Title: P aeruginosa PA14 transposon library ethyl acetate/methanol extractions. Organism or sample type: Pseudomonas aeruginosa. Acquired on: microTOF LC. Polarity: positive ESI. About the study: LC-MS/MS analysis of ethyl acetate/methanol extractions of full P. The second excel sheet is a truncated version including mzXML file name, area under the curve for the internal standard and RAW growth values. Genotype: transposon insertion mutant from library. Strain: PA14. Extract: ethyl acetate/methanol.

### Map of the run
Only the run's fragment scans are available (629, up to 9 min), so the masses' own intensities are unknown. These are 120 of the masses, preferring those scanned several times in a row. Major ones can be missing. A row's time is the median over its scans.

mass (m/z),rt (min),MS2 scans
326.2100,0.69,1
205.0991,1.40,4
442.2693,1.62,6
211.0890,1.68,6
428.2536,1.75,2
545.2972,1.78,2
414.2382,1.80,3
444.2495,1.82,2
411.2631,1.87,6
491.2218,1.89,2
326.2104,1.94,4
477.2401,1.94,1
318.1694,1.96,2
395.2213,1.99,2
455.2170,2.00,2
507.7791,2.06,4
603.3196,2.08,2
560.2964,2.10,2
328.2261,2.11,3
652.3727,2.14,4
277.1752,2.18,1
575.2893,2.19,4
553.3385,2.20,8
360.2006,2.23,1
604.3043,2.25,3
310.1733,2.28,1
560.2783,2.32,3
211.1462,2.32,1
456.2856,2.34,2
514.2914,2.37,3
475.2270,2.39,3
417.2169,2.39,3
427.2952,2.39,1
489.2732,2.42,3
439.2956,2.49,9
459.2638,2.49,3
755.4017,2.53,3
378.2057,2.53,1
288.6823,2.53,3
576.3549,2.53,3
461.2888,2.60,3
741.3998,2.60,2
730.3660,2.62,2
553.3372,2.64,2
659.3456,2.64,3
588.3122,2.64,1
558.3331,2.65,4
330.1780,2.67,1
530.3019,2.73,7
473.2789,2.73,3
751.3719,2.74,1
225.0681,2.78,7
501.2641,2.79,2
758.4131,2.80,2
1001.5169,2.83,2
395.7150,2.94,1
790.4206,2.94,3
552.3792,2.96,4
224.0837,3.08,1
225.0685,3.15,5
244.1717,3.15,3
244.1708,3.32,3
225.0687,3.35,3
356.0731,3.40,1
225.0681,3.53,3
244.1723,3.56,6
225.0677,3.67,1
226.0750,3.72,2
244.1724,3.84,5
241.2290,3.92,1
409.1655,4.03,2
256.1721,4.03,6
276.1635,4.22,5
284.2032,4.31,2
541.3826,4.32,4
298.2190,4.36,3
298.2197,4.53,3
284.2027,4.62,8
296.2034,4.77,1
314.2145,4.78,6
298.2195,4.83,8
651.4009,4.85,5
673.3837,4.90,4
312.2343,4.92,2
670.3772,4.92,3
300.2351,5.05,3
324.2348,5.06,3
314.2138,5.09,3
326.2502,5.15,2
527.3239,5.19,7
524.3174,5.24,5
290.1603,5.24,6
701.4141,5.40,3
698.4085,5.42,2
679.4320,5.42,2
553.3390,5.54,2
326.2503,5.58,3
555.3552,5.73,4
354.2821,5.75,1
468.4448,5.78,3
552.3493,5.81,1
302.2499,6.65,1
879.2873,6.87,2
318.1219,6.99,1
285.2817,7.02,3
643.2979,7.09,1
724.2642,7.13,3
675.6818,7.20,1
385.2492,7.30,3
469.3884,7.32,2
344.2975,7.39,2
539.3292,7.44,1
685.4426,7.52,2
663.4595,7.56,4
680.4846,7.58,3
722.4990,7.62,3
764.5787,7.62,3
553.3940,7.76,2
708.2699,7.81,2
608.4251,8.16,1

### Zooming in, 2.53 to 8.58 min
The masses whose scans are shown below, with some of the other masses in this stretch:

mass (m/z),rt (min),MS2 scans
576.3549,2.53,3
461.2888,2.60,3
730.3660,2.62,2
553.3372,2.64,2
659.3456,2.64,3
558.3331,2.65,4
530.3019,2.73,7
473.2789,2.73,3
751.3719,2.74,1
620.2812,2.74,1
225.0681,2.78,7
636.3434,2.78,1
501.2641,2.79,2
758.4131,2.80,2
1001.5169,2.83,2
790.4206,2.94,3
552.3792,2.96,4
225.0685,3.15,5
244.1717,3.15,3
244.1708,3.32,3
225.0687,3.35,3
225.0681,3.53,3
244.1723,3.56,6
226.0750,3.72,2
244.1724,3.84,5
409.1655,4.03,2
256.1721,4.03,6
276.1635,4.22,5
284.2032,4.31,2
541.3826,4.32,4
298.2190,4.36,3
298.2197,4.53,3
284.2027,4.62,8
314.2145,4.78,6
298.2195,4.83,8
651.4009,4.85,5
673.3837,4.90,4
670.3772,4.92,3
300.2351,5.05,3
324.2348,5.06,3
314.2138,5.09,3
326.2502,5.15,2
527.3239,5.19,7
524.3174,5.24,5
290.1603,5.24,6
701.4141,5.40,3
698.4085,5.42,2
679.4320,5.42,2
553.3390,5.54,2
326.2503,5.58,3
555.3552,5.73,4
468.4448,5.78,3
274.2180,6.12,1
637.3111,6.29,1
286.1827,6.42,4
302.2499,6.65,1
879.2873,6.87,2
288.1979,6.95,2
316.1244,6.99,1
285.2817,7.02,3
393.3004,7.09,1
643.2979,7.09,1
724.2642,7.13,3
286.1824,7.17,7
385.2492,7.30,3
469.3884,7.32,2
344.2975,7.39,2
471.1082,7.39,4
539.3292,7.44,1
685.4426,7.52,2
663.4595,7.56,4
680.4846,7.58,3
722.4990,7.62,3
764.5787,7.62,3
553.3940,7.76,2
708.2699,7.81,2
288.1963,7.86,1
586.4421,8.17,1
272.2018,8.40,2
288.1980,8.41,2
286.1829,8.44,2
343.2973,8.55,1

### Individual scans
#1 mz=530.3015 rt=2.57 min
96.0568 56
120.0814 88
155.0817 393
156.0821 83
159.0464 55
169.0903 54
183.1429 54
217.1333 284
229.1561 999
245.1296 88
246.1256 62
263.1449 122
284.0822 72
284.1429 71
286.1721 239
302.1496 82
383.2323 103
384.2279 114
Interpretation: [M+H]+ of C27H39N5O6; a weak lead is CCC(C)C(NC(=O)C1CCCN1C(=O)CNC(=O)C1CCCN1C(=O)C(N)Cc1ccccc1)C(=O)O or something close to it. (p = 0.52). Likely class: Polypeptides.
Chance of each structure for C27H39N5O6 [M+H]+: 0.36 CCC(C)C(NC(=O)C1CCCN1C(=O)CNC(=O)C1CCCN1C(=O)C(N)Cc1ccccc1)C(=O)O; 0.08 CC(C)CC(NC(=O)C1CCCN1C(=O)CNC(=O)C1CCCN1C(=O)C(N)Cc1ccccc1)C(=O)O (in silico); 0.04 CCC(C)C(NC(=O)C1CCCN1C(=O)C(Cc1ccccc1)NC(=O)C1CCCN1C(=O)CN)C(=O)O; 0.52 none of these
Assigned peaks: 302.1496 C16H20N3O3+; 286.1721 C8H24N5O6+; 284.1429 C21H18N+; 284.0822 C18H10N3O+; 263.1449 C19H19O+; 217.1333 C13H17N2O+; 155.0817 C7H11N2O2+; 120.0814 C8H10N+

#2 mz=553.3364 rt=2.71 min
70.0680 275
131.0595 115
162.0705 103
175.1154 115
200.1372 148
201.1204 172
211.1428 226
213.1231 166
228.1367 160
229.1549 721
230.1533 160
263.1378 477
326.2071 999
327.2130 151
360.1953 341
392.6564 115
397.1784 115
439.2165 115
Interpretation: Tentative composition C26H45N6O7+. (p = 0.58).
Chance of each structure for C26H44N6O7 [M+H]+: 0.21 CCC(C)C(NC(=O)C(N)CC(N)=O)C(=O)N1CCCC1C(=O)N1CCCC1C(=O)NC(CC(C)C)C(=O)O; 0.03 CCC(C)C(N)C(=O)NC(CC(N)=O)C(=O)N1CCCC1C(=O)NC(CC(C)C)C(=O)N1CCCC1C(=O)O (in silico); 0.76 none of these
Assigned peaks: 439.2165 C20H31N4O7+; 397.1784 C16H25N6O6+; 230.1533 C15H20NO+; 229.1549 C11H21N2O3+; 213.1231 C10H17N2O3+; 211.1428 C11H19N2O2+; 131.0595 C8H7N2+

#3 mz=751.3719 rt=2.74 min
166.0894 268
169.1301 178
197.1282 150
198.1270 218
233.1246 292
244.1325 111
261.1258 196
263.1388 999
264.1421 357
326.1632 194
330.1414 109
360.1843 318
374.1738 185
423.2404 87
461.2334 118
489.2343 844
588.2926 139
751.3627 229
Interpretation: [M+H]+ of C38H50N6O10; a weak lead is CC(C)C(NC(=O)C1CCCN1C(=O)C(N)Cc1ccc(O)cc1)C(=O)NC(CCC(=O)O)C(=O)N1CCCC1C(=O)NC(Cc1ccccc1)C(=O)O or something close to it. (p = 0.67). Likely class: Carboxylic acids and derivatives. A better scan would help confirm this.
Assigned peaks: 751.3627 precursor; 263.1388 C14H19N2O3+; 244.1325 C15H18NO2+; 233.1246 C8H17N4O4+; 198.1270 C14H16N+; 197.1282 C10H17N2O2+

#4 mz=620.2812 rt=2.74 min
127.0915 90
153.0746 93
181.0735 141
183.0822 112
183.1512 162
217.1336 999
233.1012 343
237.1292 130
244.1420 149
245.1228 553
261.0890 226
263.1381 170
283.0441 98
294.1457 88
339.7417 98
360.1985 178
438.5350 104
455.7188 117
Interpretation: Ion C29H42N5O8S+, likely [M+H]+ of C29H41N5O8S; structure open. (p = 0.87). Likely class: Polypeptides. A better scan would help confirm this.
Chance of each structure for C29H41N5O8S [M+H]+: 0.18 CSCCC(NC(=O)C(N)CCC(=O)O)C(=O)N1CCCC1C(=O)NC(Cc1ccccc1)C(=O)N1CCCC1C(=O)O (in silico); 0.82 none of these
Assigned peaks: 217.1336 C13H17N2O+; 183.1512 C10H19N2O+

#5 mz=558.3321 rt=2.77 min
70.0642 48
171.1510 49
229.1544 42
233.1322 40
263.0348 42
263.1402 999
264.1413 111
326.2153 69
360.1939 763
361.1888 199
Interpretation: [M+H]+ of C29H43N5O6; probably CC(C)C(N)C(=O)NC(C(=O)N1CCCC1C(=O)N1CCCC1C(=O)NC(Cc1ccccc1)C(=O)O)C(C)C or a near isomer. (p = 0.75). Likely class: Polypeptides.
Assigned peaks: 361.1888 C18H25N4O4+; 360.1939 C19H26N3O4+; 233.1322 C18H17+; 229.1544 C11H21N2O3+; 171.1510 C9H19N2O+; 70.0642 C4H8N+

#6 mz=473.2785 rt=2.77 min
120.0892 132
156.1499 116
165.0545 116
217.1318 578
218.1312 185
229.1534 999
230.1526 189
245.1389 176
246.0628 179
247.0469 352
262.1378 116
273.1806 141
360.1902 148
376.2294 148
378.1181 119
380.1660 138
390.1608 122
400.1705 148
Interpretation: Ion C25H37N4O5+, likely [M+H]+ of C25H36N4O5; structure open. (p = 0.92). Likely class: Polypeptides. A better scan would help confirm this.
Chance of each structure for C25H36N4O5 [M+H]+: 0.17 CCC(C)C(NC(=O)C1CCCN1C(=O)C(Cc1ccccc1)NC(=O)C1CCCN1)C(=O)O (in silico); 0.03 CC(C)CC(NC(=O)C1CCCN1C(=O)C(Cc1ccccc1)NC(=O)C1CCCN1)C(=O)O (in silico); 0.80 none of these
Assigned peaks: 360.1902 C19H26N3O4+; 273.1806 C13H25N2O4+; 262.1378 C10H20N3O5+; 247.0469 C10H7N4O4+; 229.1534 C11H21N2O3+; 165.0545 C9H9O3+; 156.1499 C8H18N3+

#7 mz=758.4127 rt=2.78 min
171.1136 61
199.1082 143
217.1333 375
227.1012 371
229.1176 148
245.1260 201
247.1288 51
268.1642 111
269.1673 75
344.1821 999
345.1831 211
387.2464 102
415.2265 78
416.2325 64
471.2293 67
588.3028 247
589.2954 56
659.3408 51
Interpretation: Ion C37H56N7O10+, likely [M+H]+ of C37H55N7O10; structure open. (p = 0.84). Likely class: Carboxylic acids and derivatives.
Chance of each structure for C37H55N7O10 [M+H]+: 0.22 CC(NC(=O)C(N)C(C)C)C(=O)N1CCCC1C(=O)NC(Cc1ccccc1)C(=O)N1CCCC1C(=O)NC(CCC(=O)O)C(=O)NC(C(=O)O)C(C)C (in silico); 0.78 none of these
Assigned peaks: 659.3408 C32H47N6O9+ loss of C5H9NO; 269.1673 C17H21N2O+; 217.1333 C13H17N2O+; 199.1082 C9H15N2O3+; 171.1136 C8H15N2O2+

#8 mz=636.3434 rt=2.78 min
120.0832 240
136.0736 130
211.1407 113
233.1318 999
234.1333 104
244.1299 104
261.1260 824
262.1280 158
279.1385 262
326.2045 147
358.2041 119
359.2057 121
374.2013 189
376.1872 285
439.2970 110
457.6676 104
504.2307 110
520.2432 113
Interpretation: Ion C34H46N5O7+, likely [M+H]+ of C34H45N5O7; structure open. A better scan would help confirm this. (p = 0.85).
Assigned peaks: 520.2432 C29H34N3O6+; 504.2307 C32H30N3O3+; 279.1385 C19H19O2+; 244.1299 C10H18N3O4+; 233.1318 C18H17+; 211.1407 C6H19N4O4+

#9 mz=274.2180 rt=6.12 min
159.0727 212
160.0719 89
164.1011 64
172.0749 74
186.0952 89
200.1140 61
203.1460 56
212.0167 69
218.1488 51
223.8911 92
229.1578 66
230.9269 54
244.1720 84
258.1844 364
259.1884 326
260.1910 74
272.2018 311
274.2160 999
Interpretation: Tentative composition C18H28NO+. A better scan would help confirm this.

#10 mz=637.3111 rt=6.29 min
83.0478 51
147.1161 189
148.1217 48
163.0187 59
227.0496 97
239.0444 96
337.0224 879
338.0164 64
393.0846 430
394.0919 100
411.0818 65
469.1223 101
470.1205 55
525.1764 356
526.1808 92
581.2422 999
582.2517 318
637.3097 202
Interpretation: Tentative composition C33H51O8P2+. (p = 0.58).
Chance of each structure for C33H50O8P2 [M+H]+: 0.47 CC(C)(C)c1ccc(OP2(=O)OCC3(CO2)COP(=O)(Oc2ccc(C(C)(C)C)cc2C(C)(C)C)OC3)c(C(C)(C)C)c1; 0.53 none of these
Assigned peaks: 637.3097 precursor; 581.2422 C29H43O8P2+ loss of C4H8; 525.1764 C25H35O8P2+; 469.1223 C21H27O8P2+; 393.0846 C15H23O8P2+; 147.1161 C11H15+; 83.0478 C5H7O+

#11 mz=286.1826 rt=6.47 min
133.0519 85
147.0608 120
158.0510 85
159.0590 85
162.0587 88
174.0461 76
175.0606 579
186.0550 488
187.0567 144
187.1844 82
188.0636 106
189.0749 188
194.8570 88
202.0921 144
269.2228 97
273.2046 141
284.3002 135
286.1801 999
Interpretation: Tentative composition C18H24NO2+. A better scan would help confirm this.

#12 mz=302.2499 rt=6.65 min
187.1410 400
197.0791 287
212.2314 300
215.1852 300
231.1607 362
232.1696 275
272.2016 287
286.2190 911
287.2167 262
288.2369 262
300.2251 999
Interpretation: Tentative composition C20H32NO+. A better scan would help confirm this.

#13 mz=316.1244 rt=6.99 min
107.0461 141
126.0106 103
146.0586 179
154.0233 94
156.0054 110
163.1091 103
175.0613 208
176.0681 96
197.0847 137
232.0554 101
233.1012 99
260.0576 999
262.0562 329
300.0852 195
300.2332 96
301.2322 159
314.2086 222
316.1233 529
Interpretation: [M+H]+ of C17H18ClN3O; best candidate, uncertain: Bumetrizole, Cc1cc(-n2nc3ccc(Cl)cc3n2)c(O)c(C(C)(C)C)c1. (p = 0.58).
Chance of each structure for C17H18ClN3O [M+H]+: 0.58 Bumetrizole, Cc1cc(-n2nc3ccc(Cl)cc3n2)c(O)c(C(C)(C)C)c1; 0.42 none of these
Assigned peaks: 316.1233 precursor; 260.0576 C13H11ClN3O+ loss of C4H8; 197.0847 C10H14ClN2+; 175.0613 C7H12ClN2O+; 146.0586 C9H8NO+; 126.0106 C6H5ClN+

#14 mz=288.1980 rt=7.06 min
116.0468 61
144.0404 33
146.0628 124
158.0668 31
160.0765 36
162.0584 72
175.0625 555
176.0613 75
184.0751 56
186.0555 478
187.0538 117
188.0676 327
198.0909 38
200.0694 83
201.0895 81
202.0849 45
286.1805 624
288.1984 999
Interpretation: Tentative composition C18H26NO2+. A better scan would help confirm this.

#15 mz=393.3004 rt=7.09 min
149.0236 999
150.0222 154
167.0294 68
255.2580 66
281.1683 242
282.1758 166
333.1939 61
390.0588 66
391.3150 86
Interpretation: Composition C22H42NaO4+; not identified further. A better scan would help confirm this.

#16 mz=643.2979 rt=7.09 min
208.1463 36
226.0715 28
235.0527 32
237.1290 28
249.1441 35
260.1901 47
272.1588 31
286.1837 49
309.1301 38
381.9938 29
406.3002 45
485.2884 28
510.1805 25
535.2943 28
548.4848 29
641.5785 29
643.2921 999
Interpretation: Ion C33H50NaO7P2+, likely [M+Na]+ of C33H50O7P2; structure open. Another ion of the same compound would help confirm this. (p = 0.78).
Assigned peaks: 643.2921 precursor; 249.1441 C13H22NaO3+; 237.1290 C17H17O+

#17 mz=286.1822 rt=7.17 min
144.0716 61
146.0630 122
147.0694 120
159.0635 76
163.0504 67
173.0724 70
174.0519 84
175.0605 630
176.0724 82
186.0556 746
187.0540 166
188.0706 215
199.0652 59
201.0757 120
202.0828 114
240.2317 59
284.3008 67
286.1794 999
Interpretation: Reads as calcium adduct ion (CaC15H29NNa+). (p = 0.79)

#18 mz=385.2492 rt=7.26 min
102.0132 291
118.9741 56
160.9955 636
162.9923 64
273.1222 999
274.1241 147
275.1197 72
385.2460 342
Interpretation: Ion C19H37N4S2+, likely [M+H]+ of C19H36N4S2; structure open. (p = 0.71).
Chance of each structure for C19H36N4S2 [M+H]+: 0.10 6-(dioctylamino)-1H-1,3,5-triazine-2,4-dithione, CCCCCCCCN(CCCCCCCC)c1nc(=S)[nH]c(=S)[nH]1; 0.06 6-[bis(2-ethylhexyl)amino]-1H-1,3,5-triazine-2,4-dithione, CCCCC(CC)CN(CC(CC)CCCC)c1nc(=S)[nH]c(=S)[nH]1; 0.84 none of these
Assigned peaks: 385.2460 precursor; 273.1222 C11H21N4S2+; 118.9741 C2H3N2S2+

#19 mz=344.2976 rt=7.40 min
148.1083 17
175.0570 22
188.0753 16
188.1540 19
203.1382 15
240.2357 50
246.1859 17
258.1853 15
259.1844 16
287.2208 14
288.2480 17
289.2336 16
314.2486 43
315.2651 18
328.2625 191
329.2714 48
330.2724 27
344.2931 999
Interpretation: Tentative composition C23H38NO+. A better scan would help confirm this. (p = 0.71).
Assigned peaks: 344.2931 precursor; 328.2625 C22H34NO+ loss of CH4; 315.2651 C22H35O+ loss of CH3N; 314.2486 C21H32NO+ loss of C2H6; 258.1853 C17H24NO+ loss of C6H14; 246.1859 C16H24NO+ loss of C7H14

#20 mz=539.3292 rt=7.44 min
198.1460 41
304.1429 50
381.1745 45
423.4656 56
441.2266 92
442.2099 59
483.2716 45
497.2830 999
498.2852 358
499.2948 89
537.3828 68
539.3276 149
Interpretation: Ion C31H49NaO4P+, likely [M+Na]+ of C31H49O4P; structure open. Another ion of the same compound would help confirm this. (p = 0.70).
Assigned peaks: 539.3276 precursor; 497.2830 C28H43NaO4P+ loss of C3H6

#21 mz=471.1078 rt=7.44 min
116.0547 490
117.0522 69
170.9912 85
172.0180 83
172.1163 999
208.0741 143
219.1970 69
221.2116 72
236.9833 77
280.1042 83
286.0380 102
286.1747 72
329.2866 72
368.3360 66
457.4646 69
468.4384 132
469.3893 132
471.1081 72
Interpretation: Composition C26H16N4NaO4+; not identified further. Another ion of the same compound would help confirm this.

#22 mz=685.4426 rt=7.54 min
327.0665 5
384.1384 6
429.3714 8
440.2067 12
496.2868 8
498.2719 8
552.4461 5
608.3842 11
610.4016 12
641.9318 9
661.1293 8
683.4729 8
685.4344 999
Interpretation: Tentative composition C42H63NaO4P+. Another ion of the same compound would help confirm this.

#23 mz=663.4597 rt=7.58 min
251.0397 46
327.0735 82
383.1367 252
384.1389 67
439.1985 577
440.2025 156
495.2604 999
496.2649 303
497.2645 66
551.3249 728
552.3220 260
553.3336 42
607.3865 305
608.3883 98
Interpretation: Likely Tris(2,4-di-tert-butylphenyl)phosphate, CC(C)(C)c1ccc(OP(=O)(Oc2ccc(C(C)(C)C)cc2C(C)(C)C)Oc2ccc(C(C)(C)C)cc2C(C)(C)C)c(C(C)(C)C)c1 (C42H63O4P, [M+H]+). (p = 0.84). Likely class: Organic phosphoric acids and derivatives.
Chance of each structure for C42H63O4P [M+H]+: 0.84 Tris(2,4-di-tert-butylphenyl)phosphate, CC(C)(C)c1ccc(OP(=O)(Oc2ccc(C(C)(C)C)cc2C(C)(C)C)Oc2ccc(C(C)(C)C)cc2C(C)(C)C)c(C(C)(C)C)c1; 0.16 none of these
Assigned peaks: 607.3865 C38H56O4P+ loss of C4H8; 551.3249 C34H48O4P+; 495.2604 C30H40O4P+; 439.1985 C26H32O4P+; 383.1367 C22H24O4P+

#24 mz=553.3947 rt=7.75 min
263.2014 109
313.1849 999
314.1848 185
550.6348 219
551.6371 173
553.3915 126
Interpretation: [M+Na]+ of C30H58O5S; probably CCCCCCCCCCCCOC(=O)CCSCCC(=O)OCCCCCCC(O)CCCCC or a near isomer. (p = 0.83). Likely class: Carboxylic acids and derivatives. Another ion of the same compound would help confirm this.
Assigned peaks: 553.3915 precursor; 313.1849 C17H29O3S+

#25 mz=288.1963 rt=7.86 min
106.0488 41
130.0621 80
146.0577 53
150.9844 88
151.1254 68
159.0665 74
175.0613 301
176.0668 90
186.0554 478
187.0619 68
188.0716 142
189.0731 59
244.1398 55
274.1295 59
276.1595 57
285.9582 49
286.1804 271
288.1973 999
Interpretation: Composition C18H26NO2+; not identified further.

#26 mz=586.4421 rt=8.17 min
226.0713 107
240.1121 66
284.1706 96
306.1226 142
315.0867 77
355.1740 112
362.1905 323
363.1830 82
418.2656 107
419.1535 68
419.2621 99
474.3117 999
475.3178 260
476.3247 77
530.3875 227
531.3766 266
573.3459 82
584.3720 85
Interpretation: Ion C36H61NO3P+, likely [M+H]+ of C36H60NO3P; structure open. (p = 0.70). Likely class: Benzene and substituted derivatives. A better scan would help confirm this.
Assigned peaks: 476.3247 C28H47NO3P+; 474.3117 C28H45NO3P+; 362.1905 C20H29NO3P+; 306.1226 C16H21NO3P+

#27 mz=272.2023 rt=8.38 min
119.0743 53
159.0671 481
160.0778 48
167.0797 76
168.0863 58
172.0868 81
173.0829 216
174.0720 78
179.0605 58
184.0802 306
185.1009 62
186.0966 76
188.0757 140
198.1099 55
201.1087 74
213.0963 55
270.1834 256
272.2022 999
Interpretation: Tentative composition C18H26NO+.

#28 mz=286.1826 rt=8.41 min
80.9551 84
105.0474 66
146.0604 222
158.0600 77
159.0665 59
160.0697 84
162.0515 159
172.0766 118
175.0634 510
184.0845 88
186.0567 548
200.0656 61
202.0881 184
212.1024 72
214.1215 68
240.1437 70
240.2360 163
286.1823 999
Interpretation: Ion C18H24NO2+, likely [M+H]+ of C18H23NO2; structure open. (p = 0.83). Likely class: Quinolines and derivatives. A better scan would help confirm this.
Assigned peaks: 214.1215 C14H16NO+ loss of C4H8O; 202.0881 C12H12NO2+ loss of C6H12; 186.0567 C11H8NO2+; 172.0766 C11H10NO+; 158.0600 C10H8NO+; 146.0604 C9H8NO+

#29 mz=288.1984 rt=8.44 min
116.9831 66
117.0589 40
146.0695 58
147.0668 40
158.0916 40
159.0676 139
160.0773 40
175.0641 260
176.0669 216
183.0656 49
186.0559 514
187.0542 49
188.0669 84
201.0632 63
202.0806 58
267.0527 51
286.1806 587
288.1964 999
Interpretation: Tentative composition C18H26NO2+. A better scan would help confirm this.

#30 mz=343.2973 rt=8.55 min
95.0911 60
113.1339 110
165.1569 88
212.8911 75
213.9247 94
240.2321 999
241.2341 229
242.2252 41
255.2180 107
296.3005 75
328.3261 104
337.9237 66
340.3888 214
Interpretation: Tentative composition C19H39N2O3+. (p = 0.88).
Assigned peaks: 240.2321 C15H30NO+; 113.1339 C8H17+

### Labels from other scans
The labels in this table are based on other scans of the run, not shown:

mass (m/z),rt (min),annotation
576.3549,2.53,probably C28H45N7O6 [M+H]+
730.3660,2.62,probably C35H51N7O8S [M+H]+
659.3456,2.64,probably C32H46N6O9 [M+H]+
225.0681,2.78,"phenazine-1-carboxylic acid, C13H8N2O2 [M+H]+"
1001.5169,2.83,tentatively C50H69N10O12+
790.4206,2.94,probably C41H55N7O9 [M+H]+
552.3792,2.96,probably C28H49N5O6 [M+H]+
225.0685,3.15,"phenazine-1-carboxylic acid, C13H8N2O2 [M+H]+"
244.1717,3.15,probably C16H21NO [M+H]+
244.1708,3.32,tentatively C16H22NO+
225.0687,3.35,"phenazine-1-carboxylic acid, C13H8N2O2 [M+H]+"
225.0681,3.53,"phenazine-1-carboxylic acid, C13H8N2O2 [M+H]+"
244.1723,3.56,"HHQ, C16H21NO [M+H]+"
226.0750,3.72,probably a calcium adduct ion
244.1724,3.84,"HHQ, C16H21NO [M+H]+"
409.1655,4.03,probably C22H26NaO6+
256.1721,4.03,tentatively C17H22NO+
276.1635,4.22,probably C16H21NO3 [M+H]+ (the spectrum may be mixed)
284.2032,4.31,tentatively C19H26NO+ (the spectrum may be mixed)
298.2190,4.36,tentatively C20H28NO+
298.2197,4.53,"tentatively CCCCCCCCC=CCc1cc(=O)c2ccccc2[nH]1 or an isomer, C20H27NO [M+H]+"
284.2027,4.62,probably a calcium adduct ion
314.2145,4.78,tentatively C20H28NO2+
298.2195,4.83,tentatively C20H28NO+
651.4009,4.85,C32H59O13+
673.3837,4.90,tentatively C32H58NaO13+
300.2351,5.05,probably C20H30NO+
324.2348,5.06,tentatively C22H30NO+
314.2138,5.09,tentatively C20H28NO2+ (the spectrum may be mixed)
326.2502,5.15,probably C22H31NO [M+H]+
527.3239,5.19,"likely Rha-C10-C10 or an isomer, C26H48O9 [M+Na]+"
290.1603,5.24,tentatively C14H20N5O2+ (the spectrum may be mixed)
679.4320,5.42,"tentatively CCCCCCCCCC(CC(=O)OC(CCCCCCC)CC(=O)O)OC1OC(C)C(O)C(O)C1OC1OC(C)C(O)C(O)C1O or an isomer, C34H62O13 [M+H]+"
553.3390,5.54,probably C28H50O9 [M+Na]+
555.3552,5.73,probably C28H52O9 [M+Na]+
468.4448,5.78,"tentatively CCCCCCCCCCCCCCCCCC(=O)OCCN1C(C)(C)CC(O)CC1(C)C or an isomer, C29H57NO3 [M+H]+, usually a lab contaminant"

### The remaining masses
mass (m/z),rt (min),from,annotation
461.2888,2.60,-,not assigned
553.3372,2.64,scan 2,tentatively C26H45N6O7+
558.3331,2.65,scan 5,"likely CC(C)C(N)C(=O)NC(C(=O)N1CCCC1C(=O)N1CCCC1C(=O)NC(Cc1ccccc1)C(=O)O)C(C)C or an isomer, C29H43N5O6 [M+H]+"
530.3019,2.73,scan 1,"tentatively CCC(C)C(NC(=O)C1CCCN1C(=O)CNC(=O)C1CCCN1C(=O)C(N)Cc1ccccc1)C(=O)O or an isomer, C27H39N5O6 [M+H]+"
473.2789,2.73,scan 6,probably C25H36N4O5 [M+H]+
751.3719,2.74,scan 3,"tentatively CC(C)C(NC(=O)C1CCCN1C(=O)C(N)Cc1ccc(O)cc1)C(=O)NC(CCC(=O)O)C(=O)N1CCCC1C(=O)NC(Cc1ccccc1)C(=O)O or an isomer, C38H50N6O10 [M+H]+"
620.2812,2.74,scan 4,probably C29H41N5O8S [M+H]+
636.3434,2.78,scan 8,probably C34H45N5O7 [M+H]+
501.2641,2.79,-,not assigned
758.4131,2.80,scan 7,probably C37H55N7O10 [M+H]+
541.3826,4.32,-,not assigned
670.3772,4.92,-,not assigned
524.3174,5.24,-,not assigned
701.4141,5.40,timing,probably [M+Na]+ of the molecule that gives 679.4320 (C34H62O13)
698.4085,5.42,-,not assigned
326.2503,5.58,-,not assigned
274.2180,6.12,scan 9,tentatively C18H28NO+
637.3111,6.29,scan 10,tentatively C33H51O8P2+
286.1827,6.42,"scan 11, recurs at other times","tentatively C18H24NO2+ (perhaps background, or a peak's tail)"
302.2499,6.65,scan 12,tentatively C20H32NO+
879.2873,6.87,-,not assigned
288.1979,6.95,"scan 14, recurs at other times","tentatively C18H26NO2+ (perhaps background, or a peak's tail)"
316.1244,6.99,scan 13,"tentatively Bumetrizole, C17H18ClN3O [M+H]+, usually a lab contaminant"
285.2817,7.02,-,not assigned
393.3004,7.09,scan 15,probably C22H42NaO4+
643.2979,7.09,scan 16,probably C33H50O7P2 [M+Na]+
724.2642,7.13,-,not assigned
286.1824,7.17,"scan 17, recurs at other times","probably a calcium adduct ion (perhaps background, or a peak's tail)"
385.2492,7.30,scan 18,probably C19H36N4S2 [M+H]+
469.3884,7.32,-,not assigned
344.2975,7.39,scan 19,tentatively C23H38NO+
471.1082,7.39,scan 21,probably C26H16N4NaO4+
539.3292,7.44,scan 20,probably C31H49O4P [M+Na]+
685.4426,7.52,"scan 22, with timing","probably [M+Na]+ of the molecule that gives 663.4595 (likely Tris(2,4-di-tert-butylphenyl)phosphate), usually a lab contaminant"
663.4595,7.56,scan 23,"likely Tris(2,4-di-tert-butylphenyl)phosphate, C42H63O4P [M+H]+, usually a lab contaminant"
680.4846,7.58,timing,"probably [M+NH4]+ of the molecule that gives 663.4595 (likely Tris(2,4-di-tert-butylphenyl)phosphate), usually a lab contaminant"
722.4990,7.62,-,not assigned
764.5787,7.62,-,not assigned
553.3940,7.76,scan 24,"likely CCCCCCCCCCCCOC(=O)CCSCCC(=O)OCCCCCCC(O)CCCCC or an isomer, C30H58O5S [M+Na]+, usually a lab contaminant"
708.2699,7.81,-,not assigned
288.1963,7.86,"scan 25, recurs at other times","probably C18H26NO2+ (perhaps background, or a peak's tail)"
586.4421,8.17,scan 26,probably C36H60NO3P [M+H]+
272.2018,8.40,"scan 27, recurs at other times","tentatively C18H26NO+ (perhaps background, or a peak's tail)"
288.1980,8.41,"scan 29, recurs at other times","tentatively C18H26NO2+ (perhaps background, or a peak's tail)"
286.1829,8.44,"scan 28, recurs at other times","probably C18H23NO2 [M+H]+ (perhaps background, or a peak's tail)"
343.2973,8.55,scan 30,tentatively C19H39N2O3+

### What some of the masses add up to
- At 5.42 min, 2 masses probably come from one molecule, tentatively CCCCCCCCCC(CC(=O)OC(CCCCCCC)CC(=O)O)OC1OC(C)C(O)C(O)C1OC1OC(C)C(O)C(O)C1O or an isomer (C34H62O13): 679.4320 [M+H]+ and 701.4141 [M+Na]+.
- At 7.56 min, 3 masses probably come from one molecule, likely Tris(2,4-di-tert-butylphenyl)phosphate (C42H63O4P), usually a lab contaminant: 663.4595 [M+H]+, 685.4426 [M+Na]+ and 680.4846 [M+NH4]+.